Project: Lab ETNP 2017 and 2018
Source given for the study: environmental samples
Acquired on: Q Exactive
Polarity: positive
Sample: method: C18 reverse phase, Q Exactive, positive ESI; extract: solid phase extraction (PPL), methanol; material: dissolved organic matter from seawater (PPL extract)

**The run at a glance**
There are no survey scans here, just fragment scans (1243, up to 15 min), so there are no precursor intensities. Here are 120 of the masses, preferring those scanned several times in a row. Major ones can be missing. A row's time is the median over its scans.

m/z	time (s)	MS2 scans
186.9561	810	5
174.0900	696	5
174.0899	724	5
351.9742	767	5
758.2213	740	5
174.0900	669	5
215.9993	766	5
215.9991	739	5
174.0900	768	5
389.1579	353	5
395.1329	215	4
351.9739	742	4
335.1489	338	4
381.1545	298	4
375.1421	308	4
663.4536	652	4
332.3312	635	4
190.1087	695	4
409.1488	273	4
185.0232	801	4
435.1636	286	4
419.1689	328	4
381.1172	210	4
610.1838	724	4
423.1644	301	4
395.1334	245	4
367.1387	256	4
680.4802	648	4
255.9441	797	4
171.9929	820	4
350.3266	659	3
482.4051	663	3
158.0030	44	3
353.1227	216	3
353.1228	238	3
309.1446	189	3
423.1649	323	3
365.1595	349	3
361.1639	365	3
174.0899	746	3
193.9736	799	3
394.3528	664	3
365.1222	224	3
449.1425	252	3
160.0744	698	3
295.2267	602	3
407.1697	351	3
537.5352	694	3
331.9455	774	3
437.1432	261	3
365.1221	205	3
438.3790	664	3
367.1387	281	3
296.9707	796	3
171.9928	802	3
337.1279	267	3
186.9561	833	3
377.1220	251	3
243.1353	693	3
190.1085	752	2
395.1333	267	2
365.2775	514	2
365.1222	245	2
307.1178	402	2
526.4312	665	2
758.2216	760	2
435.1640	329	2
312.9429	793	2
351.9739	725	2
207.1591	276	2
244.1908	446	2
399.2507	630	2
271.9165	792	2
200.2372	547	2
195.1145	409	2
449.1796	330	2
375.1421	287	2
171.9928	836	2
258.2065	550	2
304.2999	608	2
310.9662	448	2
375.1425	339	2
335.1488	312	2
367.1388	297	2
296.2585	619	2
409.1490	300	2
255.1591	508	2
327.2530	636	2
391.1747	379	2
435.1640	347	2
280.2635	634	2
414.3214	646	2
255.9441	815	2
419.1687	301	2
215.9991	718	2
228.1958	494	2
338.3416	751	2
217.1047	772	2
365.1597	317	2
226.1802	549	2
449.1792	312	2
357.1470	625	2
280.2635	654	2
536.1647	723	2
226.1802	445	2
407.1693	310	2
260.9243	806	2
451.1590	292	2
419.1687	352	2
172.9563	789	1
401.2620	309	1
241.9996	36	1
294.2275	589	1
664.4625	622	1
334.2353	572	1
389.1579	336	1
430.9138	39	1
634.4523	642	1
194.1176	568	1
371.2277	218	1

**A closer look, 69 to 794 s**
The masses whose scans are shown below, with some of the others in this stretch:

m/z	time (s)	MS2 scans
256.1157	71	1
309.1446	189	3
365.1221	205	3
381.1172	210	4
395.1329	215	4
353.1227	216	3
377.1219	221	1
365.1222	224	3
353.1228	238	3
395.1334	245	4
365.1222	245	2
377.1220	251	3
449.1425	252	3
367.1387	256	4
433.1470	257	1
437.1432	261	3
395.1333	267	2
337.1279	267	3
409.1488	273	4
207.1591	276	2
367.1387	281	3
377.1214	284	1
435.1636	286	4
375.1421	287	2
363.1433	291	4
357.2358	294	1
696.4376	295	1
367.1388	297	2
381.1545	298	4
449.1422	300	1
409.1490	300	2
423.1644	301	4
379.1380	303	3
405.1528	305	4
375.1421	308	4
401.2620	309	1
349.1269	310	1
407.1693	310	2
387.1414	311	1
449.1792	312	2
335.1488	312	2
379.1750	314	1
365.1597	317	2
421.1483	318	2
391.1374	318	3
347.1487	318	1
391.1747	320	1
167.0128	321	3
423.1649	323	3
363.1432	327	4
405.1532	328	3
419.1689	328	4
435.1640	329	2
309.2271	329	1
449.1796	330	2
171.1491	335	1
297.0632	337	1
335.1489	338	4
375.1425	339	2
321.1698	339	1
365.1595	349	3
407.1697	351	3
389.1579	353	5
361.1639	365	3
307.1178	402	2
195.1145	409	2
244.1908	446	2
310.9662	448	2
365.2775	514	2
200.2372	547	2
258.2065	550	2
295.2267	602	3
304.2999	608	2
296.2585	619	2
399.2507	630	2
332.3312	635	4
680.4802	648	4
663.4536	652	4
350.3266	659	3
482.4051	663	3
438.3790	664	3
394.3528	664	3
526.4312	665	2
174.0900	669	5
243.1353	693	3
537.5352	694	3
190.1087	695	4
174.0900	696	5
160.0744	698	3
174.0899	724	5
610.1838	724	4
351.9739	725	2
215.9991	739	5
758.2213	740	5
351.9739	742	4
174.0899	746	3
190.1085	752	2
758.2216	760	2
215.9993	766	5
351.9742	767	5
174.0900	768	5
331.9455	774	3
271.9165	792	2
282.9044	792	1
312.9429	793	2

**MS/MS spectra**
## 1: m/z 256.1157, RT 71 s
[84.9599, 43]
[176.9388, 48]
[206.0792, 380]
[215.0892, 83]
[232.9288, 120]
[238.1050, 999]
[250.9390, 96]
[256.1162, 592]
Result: The ion is C10H19NNaO5+. This ion alone may not settle the call.

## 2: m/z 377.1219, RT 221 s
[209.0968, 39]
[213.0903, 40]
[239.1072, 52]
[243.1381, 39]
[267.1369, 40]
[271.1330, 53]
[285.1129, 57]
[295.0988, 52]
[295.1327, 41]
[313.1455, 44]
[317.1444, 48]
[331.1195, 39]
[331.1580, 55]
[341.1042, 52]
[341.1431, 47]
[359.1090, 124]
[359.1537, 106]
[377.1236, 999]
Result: Tentative composition C19H21O8+. This ion alone may not settle the call.

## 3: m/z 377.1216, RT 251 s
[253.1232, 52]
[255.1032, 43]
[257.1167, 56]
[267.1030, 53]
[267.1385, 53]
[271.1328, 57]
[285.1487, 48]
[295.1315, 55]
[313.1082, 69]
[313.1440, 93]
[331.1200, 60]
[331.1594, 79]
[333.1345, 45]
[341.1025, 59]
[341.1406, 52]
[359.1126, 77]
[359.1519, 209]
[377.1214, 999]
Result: No formula scored well. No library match.

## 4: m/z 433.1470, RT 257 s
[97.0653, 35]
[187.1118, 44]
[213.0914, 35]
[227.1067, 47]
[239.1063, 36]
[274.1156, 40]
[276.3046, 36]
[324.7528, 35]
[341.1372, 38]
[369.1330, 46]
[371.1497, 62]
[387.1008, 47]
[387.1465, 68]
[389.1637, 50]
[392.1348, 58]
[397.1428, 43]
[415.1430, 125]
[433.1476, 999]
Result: Tentative composition C20H26NaO9+. This ion alone may not settle the call.

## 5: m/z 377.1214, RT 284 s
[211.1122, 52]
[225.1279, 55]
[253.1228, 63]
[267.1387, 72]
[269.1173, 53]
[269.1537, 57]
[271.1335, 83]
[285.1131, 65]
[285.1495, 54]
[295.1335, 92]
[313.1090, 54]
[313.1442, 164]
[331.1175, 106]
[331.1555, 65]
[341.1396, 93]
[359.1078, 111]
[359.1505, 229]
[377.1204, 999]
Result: No formula scored well. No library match.

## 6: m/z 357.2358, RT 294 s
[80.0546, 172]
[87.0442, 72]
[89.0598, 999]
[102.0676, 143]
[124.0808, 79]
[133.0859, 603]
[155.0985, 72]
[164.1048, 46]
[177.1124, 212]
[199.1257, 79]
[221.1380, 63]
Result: Low-mass fragments fit 133.0859 C6H13O3+, 89.0598 C4H9O2+, 87.0442 C4H7O2+. Possible markers: 133.0859 (polyethylene glycol unit), 89.0598 (polyethylene glycol unit). No formula scored well. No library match.

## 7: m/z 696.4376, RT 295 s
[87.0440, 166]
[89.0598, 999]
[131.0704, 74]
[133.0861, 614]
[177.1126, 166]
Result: Likely HO-PEG15-OH, OCCOCCOCCOCCOCCOCCOCCOCCOCCOCCOCCOCCOCCOCCOCCO (C30H62O16, [M+NH4]+). Likely class: Organooxygen compounds.
Possible structures for C30H62O16 [M+NH4]+ (probability):
- HO-PEG15-OH, OCCOCCOCCOCCOCCOCCOCCOCCOCCOCCOCCOCCOCCOCCOCCO: 0.89
- other: 0.11

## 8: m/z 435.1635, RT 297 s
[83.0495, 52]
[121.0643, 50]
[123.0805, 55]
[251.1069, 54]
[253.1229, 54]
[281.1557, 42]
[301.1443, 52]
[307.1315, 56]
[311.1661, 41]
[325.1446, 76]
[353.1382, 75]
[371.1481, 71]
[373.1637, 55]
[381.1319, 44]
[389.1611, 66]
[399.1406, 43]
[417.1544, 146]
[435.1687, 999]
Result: Mass differences fit H2O to 417.1544, 3 H2O to 381.1319, CH2O2 + H2O to 371.1481. Low-mass fragments fit 123.0805 C8H11O+, 83.0495 C5H7O+. No formula scored well. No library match.

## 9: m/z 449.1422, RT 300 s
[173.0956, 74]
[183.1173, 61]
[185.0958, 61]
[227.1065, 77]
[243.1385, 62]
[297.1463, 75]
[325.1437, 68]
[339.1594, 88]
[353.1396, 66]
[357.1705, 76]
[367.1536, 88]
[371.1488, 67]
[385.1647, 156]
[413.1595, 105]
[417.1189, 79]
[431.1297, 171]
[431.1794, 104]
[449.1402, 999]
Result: Tentative composition C20H26NaO10+. This ion alone may not settle the call.

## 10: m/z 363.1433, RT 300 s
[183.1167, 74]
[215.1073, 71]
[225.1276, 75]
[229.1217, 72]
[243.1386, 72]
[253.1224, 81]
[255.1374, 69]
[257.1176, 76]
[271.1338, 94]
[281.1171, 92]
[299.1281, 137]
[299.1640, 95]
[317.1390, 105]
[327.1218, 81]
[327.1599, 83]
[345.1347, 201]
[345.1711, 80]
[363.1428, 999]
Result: Mass differences fit 2 H2O to 327.1218, CH2O2 to 317.1390, CH2O2 + H2O to 299.1281. Assigned product ions: 317.1390 C18H21O5+, 299.1281 C18H19O4+, 281.1171 C18H17O3+, 271.1338 C17H19O3+, 257.1176 C16H17O3+, 253.1224 C17H17O2+. Likely formula C19H22O7 ([M+H]+, ion C19H23O7+).
Possible structures for C19H22O7 [M+H]+ (probability):
- Nagilactone C, CC(C)c1oc(=O)cc2c1C(O)C1OC(=O)C3(C)C(O)C4OC4C2(C)C13: 0.12
- other: 0.88

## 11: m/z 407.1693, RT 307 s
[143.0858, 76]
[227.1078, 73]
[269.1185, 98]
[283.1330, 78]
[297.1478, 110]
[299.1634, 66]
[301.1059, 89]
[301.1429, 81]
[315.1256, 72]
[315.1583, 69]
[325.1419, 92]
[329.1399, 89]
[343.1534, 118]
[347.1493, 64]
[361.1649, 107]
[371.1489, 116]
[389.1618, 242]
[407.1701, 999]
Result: Mass differences fit 2 H2O to 371.1489, CH2O2 to 361.1649, C2H4O2 to 347.1493, CH2O2 + H2O to 343.1534. Fragments: 371.1489 C21H23O6+, 343.1534 C20H23O5+, 297.1478 C19H21O3+. Likely formula C21H26O8 ([M+H]+, ion C21H27O8+).

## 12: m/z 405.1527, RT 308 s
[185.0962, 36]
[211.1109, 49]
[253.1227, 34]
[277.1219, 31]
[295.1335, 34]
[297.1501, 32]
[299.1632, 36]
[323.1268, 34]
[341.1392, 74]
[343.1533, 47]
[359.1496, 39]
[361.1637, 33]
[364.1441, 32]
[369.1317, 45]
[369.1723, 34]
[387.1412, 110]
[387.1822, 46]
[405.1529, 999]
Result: Mass differences fit 2 H2O to 369.1317, CO2 to 361.1637. Tentative composition C21H25O8+. A better scan would help confirm this.

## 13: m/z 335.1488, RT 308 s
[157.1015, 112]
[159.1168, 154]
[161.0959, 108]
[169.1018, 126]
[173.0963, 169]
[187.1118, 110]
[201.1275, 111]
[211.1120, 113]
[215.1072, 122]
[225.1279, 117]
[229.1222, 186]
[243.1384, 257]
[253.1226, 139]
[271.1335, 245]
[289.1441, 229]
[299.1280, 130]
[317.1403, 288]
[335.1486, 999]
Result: Mass differences fit CH2O2 to 289.1441, CH2O2 + H2O to 271.1335, C6H10O5 to 173.0963, C6H8O6 to 159.1168. Peaks explained: 289.1441 C17H21O4+, 271.1335 C17H19O3+, 243.1384 C16H19O2+. Likely formula C18H22O6 ([M+H]+, ion C18H23O6+).

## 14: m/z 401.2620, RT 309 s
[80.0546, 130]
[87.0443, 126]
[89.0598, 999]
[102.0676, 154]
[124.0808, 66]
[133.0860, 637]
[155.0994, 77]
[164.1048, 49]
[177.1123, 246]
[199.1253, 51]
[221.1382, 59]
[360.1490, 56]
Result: Low-mass fragments fit 133.0860 C6H13O3+, 89.0598 C4H9O2+, 87.0443 C4H7O2+. Possible markers: 133.0860 (polyethylene glycol unit), 89.0598 (polyethylene glycol unit). No formula scored well. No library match.

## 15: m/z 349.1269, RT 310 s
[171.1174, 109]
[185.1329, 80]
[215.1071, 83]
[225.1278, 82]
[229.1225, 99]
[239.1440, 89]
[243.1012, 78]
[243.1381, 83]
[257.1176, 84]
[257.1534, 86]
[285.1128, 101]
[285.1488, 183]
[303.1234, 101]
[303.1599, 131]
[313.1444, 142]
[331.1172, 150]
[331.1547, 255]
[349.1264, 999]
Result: Mass differences fit H2O to 331.1172. Assigned product ions: 331.1172 C18H19O6+, 285.1128 C17H17O4+, 171.1174 C13H15+. Likely formula C18H20O7 ([M+H]+, ion C18H21O7+).

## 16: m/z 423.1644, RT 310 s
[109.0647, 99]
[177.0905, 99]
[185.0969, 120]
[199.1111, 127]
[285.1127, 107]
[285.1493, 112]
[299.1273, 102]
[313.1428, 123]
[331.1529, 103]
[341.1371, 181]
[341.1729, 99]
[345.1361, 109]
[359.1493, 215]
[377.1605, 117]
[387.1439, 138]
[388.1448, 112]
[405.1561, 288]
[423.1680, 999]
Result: Mass differences fit 2 H2O to 387.1439, CH2O2 + H2O to 359.1493. Low-mass fragments fit 109.0647 C7H9O+. No formula scored well. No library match.

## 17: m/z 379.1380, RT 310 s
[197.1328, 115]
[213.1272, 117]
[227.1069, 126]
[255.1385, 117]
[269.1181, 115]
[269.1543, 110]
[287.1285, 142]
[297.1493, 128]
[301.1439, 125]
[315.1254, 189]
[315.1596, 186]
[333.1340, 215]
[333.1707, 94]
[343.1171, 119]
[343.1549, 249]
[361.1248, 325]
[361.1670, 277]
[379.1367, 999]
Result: Mass differences fit 2 H2O to 343.1171, CH2O2 to 333.1340. No formula scored well. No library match.

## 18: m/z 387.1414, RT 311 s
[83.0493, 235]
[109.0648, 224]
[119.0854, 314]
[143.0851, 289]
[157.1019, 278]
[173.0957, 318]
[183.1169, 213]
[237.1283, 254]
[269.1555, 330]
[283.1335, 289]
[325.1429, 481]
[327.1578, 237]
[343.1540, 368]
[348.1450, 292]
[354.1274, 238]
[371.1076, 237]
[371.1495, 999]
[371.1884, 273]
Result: Peaks explained: 283.1335 C18H19O3+, 173.0957 C12H13O+, 143.0851 C11H11+, 119.0854 C9H11+. Likely formula C19H24O7 ([M+Na]+, ion C19H24NaO7+).

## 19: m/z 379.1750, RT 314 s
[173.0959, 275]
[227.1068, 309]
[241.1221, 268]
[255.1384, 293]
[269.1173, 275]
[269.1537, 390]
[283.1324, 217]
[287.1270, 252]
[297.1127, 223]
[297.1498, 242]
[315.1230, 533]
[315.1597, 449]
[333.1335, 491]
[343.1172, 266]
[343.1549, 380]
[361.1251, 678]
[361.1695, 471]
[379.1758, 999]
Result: Mass differences fit 2 H2O to 343.1549, C2H6O to 333.1335, CH2O2 + H2O to 315.1597. Assigned ions: 333.1335 C18H21O6+, 315.1597 C19H23O4+, 315.1230 C18H19O5+, 269.1537 C18H21O2+. Likely formula C20H26O7 ([M+H]+, ion C20H27O7+).

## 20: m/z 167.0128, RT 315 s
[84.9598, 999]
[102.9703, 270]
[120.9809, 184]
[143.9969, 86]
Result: Likely inorganic or metal-containing ion.

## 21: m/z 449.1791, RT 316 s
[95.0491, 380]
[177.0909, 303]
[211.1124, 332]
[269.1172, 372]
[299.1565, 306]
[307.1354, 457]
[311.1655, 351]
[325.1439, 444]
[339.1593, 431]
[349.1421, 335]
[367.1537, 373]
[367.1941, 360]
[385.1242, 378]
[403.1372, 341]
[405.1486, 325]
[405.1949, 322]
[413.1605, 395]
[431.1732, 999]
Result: Mass differences fit C2H6O to 403.1372. Likely formula C23H28O9 ([M+H]+, ion C23H29O9+). A better scan would help confirm this.

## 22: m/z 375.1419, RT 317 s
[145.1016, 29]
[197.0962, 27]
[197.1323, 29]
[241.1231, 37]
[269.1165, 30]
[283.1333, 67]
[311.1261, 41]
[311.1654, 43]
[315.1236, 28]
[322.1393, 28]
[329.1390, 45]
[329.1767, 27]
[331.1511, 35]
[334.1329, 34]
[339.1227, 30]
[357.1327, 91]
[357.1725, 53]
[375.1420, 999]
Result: Mass differences fit H2O to 357.1327, CH2O2 + H2O to 311.1261. Likely formula C18H24O7 ([M+Na]+, ion C18H24NaO7+). This ion alone may not settle the call.

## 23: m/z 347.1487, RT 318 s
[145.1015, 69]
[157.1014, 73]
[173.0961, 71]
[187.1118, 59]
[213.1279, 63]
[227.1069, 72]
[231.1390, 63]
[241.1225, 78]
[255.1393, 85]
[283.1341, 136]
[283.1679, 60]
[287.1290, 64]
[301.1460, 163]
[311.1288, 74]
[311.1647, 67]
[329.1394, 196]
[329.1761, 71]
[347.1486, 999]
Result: Mass differences fit H2O to 329.1394, 2 H2O to 311.1288. Assigned product ions: 329.1394 C19H21O5+, 311.1288 C19H19O4+, 283.1341 C18H19O3+, 241.1225 C16H17O2+, 227.1069 C15H15O2+, 157.1014 C12H13+. Likely formula C19H22O6 ([M+H]+, ion C19H23O6+).
Possible structures for C19H22O6 [M+H]+ (probability):
- Gibberellic acid, C=C1CC23CC1(O)CCC2C12C=CC(O)C(C)(C(=O)O1)C2C3C(=O)O: 0.17
- Ponalactone A, CC(C)C1OC(=O)C=C2C1=CC1OC(=O)C3(C)C(O)C4OC4C2(C)C13: 0.06
- other: 0.77

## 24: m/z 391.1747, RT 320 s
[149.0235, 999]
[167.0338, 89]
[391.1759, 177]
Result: The ion is C21H27O7+. A better scan would help confirm this.

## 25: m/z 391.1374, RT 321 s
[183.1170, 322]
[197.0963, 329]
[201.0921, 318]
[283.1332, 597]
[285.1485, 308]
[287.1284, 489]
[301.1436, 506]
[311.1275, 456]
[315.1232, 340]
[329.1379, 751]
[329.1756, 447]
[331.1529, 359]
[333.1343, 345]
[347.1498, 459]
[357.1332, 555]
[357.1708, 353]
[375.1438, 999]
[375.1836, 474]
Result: No formula scored well. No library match.

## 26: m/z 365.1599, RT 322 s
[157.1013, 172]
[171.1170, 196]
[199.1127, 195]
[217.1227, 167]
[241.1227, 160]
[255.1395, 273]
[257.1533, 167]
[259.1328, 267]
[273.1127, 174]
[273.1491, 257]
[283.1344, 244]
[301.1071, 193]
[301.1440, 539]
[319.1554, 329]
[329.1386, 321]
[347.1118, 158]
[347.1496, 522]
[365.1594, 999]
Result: Mass differences fit H2O to 347.1496, 2 H2O to 329.1386, CH2O2 to 319.1554, CH2O2 + H2O to 301.1440. Fragments: 347.1496 C19H23O6+, 329.1386 C19H21O5+, 301.1440 C18H21O4+, 273.1491 C17H21O3+, 259.1328 C16H19O3+, 171.1170 C13H15+. Likely formula C19H24O7 ([M+H]+, ion C19H25O7+).

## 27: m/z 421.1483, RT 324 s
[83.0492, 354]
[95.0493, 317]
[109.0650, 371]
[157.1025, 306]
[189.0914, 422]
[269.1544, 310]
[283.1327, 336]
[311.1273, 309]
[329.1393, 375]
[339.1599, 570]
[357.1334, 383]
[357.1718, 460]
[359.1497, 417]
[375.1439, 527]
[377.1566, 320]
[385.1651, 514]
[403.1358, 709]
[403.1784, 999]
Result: Mass differences fit CH2O2 to 375.1439, CH2O2 + H2O to 357.1334. Low-mass fragments fit 109.0650 C7H9O+, 95.0493 C6H7O+, 83.0492 C5H7O+. No formula scored well. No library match.

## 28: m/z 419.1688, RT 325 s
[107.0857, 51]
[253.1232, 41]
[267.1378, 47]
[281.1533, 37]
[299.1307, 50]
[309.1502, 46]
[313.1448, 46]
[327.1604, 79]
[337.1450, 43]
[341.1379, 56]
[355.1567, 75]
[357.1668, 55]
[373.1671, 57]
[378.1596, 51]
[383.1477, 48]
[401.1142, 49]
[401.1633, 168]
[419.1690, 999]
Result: Mass differences fit 2 H2O to 383.1477. The ion is C22H27O8+. A better scan would help confirm this.

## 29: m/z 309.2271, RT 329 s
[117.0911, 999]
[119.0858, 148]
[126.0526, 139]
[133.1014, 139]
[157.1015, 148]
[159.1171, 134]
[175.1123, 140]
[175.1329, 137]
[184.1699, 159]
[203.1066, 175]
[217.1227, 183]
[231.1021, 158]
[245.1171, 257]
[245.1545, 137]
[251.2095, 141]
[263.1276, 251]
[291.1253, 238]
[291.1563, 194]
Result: Likely formula C15H32O6 ([M+H]+, ion C15H33O6+).

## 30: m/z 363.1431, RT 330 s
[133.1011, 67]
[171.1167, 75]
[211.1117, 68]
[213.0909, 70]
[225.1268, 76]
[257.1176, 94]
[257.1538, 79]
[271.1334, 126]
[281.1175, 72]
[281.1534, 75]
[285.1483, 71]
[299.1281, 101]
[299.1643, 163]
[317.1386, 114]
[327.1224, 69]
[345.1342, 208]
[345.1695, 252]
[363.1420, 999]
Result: Mass differences fit 2 H2O to 327.1224, CH2O2 to 317.1386, CH2O2 + H2O to 299.1281. Peaks explained: 345.1342 C19H21O6+, 317.1386 C18H21O5+, 271.1334 C17H19O3+. Likely formula C19H22O7 ([M+H]+, ion C19H23O7+).

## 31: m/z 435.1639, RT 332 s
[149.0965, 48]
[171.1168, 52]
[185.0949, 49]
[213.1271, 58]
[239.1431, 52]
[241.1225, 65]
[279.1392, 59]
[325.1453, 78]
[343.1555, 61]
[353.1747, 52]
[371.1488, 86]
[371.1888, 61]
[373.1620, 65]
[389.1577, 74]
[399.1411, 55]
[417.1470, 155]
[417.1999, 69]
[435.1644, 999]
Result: Mass differences fit CH2O2 to 389.1577, CH2O2 + H2O to 371.1488. The ion is C22H27O9+. A better scan would help confirm this.

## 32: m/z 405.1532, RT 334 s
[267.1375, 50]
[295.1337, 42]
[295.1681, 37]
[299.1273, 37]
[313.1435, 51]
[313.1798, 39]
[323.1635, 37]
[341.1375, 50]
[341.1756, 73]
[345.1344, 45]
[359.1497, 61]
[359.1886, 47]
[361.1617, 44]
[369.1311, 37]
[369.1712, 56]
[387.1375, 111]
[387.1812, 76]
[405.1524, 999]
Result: Likely metal adduct ion.

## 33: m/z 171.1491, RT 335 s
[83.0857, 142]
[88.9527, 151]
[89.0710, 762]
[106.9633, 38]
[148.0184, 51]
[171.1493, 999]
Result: Likely formula C9H18N2O ([M+H]+, ion C9H19N2O+). A better scan would help confirm this.

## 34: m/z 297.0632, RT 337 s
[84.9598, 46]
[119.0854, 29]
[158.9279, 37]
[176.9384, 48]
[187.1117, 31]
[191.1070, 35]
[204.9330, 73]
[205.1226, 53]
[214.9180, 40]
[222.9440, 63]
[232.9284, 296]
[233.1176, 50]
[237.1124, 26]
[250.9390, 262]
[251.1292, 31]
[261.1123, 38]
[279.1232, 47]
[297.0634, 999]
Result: Likely inorganic or metal-containing ion. A better scan would help confirm this.

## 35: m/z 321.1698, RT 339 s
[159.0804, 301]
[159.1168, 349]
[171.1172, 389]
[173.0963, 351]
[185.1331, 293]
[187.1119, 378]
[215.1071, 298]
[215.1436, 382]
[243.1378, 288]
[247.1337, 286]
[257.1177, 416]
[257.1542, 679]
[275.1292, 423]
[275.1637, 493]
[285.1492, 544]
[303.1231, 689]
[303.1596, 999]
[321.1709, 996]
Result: Mass differences fit H2O to 303.1596, 2 H2O to 285.1492, CH2O2 to 275.1637, CH2O2 + H2O to 257.1542. Assigned product ions: 303.1596 C18H23O4+, 285.1492 C18H21O3+, 257.1542 C17H21O2+. Likely formula C18H24O5 ([M+H]+, ion C18H25O5+).

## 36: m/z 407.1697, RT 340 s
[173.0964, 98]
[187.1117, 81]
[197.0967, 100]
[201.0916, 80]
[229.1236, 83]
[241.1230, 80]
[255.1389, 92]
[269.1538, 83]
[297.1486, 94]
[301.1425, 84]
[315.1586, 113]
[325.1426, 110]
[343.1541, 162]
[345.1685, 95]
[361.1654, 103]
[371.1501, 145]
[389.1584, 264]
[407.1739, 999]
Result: Mass differences fit H2O to 389.1584, CH2O2 to 361.1654, CH2O2 + H2O to 343.1541. No formula scored well. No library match.

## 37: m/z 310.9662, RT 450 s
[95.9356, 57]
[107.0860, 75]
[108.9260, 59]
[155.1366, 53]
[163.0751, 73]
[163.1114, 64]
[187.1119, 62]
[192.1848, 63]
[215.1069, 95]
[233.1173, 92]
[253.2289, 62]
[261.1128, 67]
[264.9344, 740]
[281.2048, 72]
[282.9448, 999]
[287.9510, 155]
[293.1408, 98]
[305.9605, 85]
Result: Likely inorganic or metal-containing ion.

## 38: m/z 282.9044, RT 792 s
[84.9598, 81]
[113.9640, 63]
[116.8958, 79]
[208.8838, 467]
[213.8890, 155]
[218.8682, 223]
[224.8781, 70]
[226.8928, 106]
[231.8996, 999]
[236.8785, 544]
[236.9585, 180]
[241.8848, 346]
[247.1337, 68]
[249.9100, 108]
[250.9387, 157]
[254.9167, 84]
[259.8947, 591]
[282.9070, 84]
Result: Likely inorganic or metal-containing ion.

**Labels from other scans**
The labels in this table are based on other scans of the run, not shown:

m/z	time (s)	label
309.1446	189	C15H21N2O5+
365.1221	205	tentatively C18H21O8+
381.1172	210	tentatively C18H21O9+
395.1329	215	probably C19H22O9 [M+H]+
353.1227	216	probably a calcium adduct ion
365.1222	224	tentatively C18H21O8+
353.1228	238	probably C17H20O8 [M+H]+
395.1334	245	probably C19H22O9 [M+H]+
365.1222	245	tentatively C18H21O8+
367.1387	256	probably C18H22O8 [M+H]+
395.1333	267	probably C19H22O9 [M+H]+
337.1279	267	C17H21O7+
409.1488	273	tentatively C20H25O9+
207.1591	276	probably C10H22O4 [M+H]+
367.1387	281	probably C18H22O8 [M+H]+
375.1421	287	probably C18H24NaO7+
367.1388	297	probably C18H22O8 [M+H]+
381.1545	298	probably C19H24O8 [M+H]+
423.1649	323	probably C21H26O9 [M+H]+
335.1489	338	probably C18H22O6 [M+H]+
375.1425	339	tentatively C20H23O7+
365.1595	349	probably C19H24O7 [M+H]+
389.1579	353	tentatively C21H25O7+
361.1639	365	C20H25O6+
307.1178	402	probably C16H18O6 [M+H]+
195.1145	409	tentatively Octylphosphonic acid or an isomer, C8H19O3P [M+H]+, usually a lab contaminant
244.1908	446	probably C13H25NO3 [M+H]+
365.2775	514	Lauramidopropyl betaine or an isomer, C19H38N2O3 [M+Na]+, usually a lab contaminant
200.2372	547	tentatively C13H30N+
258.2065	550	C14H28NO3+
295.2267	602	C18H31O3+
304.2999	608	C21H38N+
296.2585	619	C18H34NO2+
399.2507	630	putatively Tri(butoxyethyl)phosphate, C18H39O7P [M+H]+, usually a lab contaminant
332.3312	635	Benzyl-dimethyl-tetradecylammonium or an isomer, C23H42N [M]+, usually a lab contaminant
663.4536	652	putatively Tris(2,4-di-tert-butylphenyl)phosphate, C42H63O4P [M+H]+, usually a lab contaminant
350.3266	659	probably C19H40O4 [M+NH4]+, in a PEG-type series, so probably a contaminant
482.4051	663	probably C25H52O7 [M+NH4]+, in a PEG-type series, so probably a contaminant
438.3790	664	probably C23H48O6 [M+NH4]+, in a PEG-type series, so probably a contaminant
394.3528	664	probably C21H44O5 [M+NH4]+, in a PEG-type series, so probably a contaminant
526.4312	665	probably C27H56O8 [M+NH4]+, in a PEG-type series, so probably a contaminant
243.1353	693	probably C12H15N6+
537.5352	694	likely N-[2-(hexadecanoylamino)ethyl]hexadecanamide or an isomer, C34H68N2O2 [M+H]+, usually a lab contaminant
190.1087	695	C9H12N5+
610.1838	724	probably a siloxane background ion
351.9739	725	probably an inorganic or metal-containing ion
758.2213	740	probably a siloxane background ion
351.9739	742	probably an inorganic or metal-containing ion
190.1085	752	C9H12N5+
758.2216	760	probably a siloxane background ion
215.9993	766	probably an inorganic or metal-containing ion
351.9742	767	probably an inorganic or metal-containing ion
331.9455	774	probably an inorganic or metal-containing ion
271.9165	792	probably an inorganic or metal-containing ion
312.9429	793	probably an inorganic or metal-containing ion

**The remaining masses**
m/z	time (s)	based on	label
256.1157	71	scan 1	probably C10H19NNaO5+
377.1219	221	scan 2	tentatively C19H21O8+
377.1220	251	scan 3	no label
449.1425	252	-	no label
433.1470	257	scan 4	tentatively C20H26NaO9+
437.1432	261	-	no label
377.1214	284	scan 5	no label
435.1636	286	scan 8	no label
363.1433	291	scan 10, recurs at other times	probably C19H22O7 [M+H]+ (perhaps background, or a peak's tail)
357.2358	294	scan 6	no label
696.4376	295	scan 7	likely HO-PEG15-OH, C30H62O16 [M+NH4]+, usually a lab contaminant
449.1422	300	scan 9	tentatively C20H26NaO10+
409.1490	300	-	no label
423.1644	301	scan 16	no label
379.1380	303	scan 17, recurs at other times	no label (perhaps background, or a peak's tail)
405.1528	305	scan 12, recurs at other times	tentatively C21H25O8+ (perhaps background, or a peak's tail)
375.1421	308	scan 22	probably C18H24O7 [M+Na]+
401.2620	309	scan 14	no label
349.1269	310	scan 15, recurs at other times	probably C18H20O7 [M+H]+ (perhaps background, or a peak's tail)
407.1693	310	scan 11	probably C21H26O8 [M+H]+
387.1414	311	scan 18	probably C19H24O7 [M+Na]+
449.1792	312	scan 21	probably C23H28O9 [M+H]+
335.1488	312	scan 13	probably C18H22O6 [M+H]+
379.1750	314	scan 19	probably C20H26O7 [M+H]+
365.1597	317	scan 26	probably C19H24O7 [M+H]+
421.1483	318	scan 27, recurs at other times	no label (perhaps background, or a peak's tail)
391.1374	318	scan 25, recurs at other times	no label (perhaps background, or a peak's tail)
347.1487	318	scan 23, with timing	probably [M+H-H2O]+ of the molecule that gives 365.1597 (C19H24O7)
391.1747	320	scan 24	probably C21H27O7+
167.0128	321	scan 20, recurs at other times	probably an inorganic or metal-containing ion (perhaps background, or a peak's tail)
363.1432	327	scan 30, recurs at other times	probably C19H22O7 [M+H]+ (perhaps background, or a peak's tail)
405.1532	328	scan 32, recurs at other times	probably a metal adduct ion (perhaps background, or a peak's tail)
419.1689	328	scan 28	probably C22H27O8+
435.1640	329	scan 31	probably C22H27O9+
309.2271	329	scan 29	probably C15H32O6 [M+H]+
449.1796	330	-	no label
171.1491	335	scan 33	probably C9H18N2O [M+H]+
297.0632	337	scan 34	probably an inorganic or metal-containing ion
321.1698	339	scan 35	probably C18H24O5 [M+H]+
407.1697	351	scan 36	no label
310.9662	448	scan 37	probably an inorganic or metal-containing ion
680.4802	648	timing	probably [M+NH4]+ of the molecule that gives 663.4536 (putatively Tris(2,4-di-tert-butylphenyl)phosphate), usually a lab contaminant
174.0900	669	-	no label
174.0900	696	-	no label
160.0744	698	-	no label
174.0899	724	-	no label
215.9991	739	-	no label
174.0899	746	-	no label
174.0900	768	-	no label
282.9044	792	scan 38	probably an inorganic or metal-containing ion

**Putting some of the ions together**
- At 317 s, 2 masses probably come from one molecule, C19H24O7: 365.1597 [M+H]+ and 347.1487 [M+H-H2O]+.
- At 652 s, 2 masses probably come from one molecule, putatively Tris(2,4-di-tert-butylphenyl)phosphate (C42H63O4P), usually a lab contaminant: 663.4536 [M+H]+ and 680.4802 [M+NH4]+.